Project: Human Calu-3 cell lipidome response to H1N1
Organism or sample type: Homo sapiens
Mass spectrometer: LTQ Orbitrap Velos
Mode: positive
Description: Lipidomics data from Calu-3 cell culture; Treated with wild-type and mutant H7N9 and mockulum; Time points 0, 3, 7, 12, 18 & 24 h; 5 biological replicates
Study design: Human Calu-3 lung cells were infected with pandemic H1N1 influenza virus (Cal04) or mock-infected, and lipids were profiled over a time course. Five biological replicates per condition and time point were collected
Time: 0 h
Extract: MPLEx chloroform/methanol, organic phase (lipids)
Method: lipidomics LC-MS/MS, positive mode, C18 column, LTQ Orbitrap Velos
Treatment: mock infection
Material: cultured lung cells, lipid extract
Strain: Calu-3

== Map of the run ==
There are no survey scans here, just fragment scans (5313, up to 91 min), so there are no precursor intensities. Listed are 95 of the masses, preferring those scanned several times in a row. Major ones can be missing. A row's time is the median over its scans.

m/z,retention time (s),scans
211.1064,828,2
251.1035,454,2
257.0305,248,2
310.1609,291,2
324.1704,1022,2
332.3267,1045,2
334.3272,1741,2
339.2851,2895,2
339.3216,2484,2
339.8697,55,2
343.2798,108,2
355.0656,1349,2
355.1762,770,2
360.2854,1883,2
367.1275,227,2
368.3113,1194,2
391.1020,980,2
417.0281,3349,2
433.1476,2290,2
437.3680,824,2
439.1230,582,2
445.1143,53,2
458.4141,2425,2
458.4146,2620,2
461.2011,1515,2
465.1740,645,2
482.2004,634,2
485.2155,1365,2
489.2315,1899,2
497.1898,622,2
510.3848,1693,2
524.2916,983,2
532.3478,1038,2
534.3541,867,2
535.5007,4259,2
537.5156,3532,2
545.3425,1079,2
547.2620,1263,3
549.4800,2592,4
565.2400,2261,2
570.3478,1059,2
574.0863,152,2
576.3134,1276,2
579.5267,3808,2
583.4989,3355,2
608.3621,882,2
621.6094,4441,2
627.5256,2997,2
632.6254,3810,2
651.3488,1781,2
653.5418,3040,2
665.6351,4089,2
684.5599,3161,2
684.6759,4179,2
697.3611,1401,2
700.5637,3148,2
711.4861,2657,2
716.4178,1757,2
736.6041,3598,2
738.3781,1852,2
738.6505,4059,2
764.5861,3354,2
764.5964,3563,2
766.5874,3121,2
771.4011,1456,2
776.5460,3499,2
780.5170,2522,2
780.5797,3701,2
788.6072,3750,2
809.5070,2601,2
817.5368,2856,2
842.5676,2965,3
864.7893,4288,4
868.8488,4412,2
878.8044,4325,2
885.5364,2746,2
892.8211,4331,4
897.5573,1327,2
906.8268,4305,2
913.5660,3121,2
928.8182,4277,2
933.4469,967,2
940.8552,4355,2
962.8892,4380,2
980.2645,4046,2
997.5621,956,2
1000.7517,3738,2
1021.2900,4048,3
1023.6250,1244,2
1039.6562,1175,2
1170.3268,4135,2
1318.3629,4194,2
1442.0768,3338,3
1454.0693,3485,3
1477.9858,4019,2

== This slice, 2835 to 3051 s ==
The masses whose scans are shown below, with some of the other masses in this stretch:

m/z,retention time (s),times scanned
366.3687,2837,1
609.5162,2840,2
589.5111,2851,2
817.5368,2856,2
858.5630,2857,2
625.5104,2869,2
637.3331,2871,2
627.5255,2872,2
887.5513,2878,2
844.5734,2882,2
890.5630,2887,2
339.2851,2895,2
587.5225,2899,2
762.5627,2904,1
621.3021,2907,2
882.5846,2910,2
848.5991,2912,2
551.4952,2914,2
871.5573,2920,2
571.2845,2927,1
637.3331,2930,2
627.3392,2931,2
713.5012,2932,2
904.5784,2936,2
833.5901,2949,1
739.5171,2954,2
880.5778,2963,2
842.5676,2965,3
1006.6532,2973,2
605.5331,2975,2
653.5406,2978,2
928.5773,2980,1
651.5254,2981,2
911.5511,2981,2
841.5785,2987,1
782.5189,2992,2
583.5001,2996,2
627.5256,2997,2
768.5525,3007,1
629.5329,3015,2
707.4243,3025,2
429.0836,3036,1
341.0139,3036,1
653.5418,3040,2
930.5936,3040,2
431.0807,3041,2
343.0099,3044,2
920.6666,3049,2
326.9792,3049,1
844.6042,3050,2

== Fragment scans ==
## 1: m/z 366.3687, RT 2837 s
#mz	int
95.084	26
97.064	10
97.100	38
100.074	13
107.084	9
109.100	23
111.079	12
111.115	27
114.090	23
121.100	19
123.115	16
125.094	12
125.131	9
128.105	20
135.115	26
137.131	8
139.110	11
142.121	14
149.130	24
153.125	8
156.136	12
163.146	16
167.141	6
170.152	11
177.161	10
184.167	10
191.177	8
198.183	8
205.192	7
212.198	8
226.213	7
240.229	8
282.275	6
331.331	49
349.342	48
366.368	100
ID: Mass differences fit NH3 to 349.342, H2O + NH3 to 331.331. No confident formula. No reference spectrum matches.

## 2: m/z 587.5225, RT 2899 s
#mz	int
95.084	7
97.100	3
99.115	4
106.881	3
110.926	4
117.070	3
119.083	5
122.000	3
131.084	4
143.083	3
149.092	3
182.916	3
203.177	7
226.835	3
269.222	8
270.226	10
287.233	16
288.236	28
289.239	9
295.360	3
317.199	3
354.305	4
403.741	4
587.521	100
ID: Fragments with one fitting formula: 149.092 C5H13N2O3+, 117.070 C9H9+. No confident formula. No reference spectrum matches.

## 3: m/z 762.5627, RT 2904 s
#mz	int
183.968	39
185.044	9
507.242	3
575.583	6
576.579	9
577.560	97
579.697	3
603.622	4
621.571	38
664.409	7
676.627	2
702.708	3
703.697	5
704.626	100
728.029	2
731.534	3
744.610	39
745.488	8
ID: Tentative composition C41H81NO9P+. Some main peaks are unassigned, so the spectrum may be mixed.

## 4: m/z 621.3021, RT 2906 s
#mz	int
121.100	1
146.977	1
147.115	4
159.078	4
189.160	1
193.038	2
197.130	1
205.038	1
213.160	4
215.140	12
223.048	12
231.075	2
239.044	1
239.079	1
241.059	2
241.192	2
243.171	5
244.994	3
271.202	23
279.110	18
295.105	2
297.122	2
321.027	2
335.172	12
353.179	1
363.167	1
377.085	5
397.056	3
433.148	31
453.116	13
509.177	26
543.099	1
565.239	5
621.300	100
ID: Mass differences fit C4H8 to 565.239. Tentative formulas, best first: C31H45N2O11+ 0.09. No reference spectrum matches.

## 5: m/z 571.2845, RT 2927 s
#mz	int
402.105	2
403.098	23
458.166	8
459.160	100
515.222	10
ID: Mass differences fit C4H8 to 515.222. Tentative formulas, best first: C27H43N2O11+ 0.08. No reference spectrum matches.

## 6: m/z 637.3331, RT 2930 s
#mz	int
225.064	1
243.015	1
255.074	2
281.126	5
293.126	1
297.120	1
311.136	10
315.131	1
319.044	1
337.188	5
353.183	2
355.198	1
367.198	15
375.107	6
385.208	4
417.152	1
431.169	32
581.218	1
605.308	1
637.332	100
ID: Tentative formulas, best first: C32H49N2O11+ 0.08. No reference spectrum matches.

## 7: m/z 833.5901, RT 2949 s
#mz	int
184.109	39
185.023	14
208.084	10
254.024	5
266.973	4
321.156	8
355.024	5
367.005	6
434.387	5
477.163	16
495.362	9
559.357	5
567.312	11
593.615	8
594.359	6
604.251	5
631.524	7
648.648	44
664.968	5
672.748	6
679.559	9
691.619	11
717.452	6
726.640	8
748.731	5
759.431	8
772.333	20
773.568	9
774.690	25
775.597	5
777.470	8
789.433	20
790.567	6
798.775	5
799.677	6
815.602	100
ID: Tentative composition C48H83NO8P+. What was isolated is the M+1 isotope of that ion.

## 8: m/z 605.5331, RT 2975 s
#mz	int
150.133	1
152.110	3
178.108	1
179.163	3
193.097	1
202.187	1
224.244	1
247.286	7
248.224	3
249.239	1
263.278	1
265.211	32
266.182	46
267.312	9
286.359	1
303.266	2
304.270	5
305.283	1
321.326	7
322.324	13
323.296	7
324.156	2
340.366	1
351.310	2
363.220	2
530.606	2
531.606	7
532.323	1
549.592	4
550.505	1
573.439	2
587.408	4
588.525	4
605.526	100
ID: Tentative composition C39H71O4+. What was isolated is the M+2 isotope of that ion.

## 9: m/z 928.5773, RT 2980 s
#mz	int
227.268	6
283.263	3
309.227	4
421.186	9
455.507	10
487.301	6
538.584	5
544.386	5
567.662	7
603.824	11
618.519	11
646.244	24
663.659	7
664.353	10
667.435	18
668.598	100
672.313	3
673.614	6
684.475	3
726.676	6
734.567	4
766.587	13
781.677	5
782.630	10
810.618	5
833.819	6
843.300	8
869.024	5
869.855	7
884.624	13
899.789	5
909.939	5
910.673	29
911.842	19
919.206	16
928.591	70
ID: Tentative composition C52H82NO13+. A better scan would help confirm this.

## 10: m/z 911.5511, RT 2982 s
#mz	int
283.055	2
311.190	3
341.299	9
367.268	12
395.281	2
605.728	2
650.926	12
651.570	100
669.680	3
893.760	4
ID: Tentative composition C52H79O13+. Another ion of the same compound would help confirm this.
Peak assignments:
  m/z 367.268 C18H39O7+
  m/z 651.570 C44H75O3+

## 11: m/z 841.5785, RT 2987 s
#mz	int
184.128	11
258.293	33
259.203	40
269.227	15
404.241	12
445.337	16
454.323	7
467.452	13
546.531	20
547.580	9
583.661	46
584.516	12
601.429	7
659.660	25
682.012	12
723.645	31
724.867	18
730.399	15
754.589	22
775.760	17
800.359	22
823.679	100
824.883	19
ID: Tentative composition C46H83NO10P+. What was isolated is the M+1 isotope of that ion.

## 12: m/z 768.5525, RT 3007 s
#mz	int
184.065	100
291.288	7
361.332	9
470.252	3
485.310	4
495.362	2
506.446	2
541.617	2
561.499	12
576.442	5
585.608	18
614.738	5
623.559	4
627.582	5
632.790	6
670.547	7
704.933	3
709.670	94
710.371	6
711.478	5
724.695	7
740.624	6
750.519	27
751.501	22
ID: Tentative composition C43H79NO8P+.
Peak assignments:
  m/z 361.332 C21H45O4+
  m/z 561.499 C33H70O4P+
  m/z 623.559 C39H75O5+
  m/z 750.519 C43H75O8P+•

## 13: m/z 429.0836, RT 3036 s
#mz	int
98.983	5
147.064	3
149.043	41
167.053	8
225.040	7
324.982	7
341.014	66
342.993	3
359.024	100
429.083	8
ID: Likely magnesium adduct ion: MgC18H19N3O6S+.

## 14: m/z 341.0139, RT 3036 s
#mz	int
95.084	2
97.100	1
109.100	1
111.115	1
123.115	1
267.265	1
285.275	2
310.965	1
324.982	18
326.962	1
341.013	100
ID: Tentative formulas, best first: C13H9O11+ 0.17. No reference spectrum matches.

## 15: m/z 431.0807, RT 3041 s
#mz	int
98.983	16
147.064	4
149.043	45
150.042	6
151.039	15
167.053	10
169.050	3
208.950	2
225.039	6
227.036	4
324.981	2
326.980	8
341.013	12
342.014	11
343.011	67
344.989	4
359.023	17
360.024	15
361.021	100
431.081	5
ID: Reads as inorganic or metal-containing ion. A better scan would help confirm this.

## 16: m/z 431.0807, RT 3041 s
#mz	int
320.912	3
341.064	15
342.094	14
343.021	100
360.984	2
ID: Reads as inorganic or metal-containing ion. A better scan would help confirm this.

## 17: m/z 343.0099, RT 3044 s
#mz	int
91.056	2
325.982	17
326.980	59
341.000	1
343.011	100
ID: Reads as inorganic or metal-containing ion.

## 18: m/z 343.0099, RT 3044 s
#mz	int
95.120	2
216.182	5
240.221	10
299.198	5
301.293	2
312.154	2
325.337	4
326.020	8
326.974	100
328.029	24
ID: Reads as inorganic or metal-containing ion. A better scan would help confirm this.

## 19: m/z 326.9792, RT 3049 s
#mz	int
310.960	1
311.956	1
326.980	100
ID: Reads as inorganic or metal-containing ion. A better scan would help confirm this.

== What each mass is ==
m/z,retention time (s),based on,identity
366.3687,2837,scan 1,no label
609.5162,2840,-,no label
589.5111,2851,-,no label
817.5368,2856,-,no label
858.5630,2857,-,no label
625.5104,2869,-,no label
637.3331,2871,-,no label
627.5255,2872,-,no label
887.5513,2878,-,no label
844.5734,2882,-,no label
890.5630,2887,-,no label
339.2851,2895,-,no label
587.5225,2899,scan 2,no label
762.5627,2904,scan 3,tentatively C41H81NO9P+ (the spectrum may be mixed)
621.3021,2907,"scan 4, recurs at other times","no label (perhaps background, or a peak's tail)"
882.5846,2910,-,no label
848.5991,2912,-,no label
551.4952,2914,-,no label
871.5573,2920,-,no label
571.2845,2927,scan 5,no label
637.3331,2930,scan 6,no label
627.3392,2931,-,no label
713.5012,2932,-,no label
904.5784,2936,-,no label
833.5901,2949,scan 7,perhaps an isotope peak of C48H83NO8P+
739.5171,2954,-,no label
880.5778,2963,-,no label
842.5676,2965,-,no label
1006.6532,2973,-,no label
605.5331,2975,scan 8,perhaps an isotope peak of C39H71O4+
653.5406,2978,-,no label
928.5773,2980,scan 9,tentatively C52H82NO13+
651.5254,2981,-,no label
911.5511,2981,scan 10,tentatively C52H79O13+
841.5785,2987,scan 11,perhaps an isotope peak of C46H83NO10P+
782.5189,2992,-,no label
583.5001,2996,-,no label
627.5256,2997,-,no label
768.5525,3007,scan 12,tentatively C43H79NO8P+
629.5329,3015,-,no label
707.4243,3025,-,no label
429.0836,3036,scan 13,probably a magnesium adduct ion
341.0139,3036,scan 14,no label
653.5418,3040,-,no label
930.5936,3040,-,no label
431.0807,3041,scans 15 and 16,probably an inorganic or metal-containing ion
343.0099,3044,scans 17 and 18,probably an inorganic or metal-containing ion
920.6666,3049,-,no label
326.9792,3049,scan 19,probably an inorganic or metal-containing ion
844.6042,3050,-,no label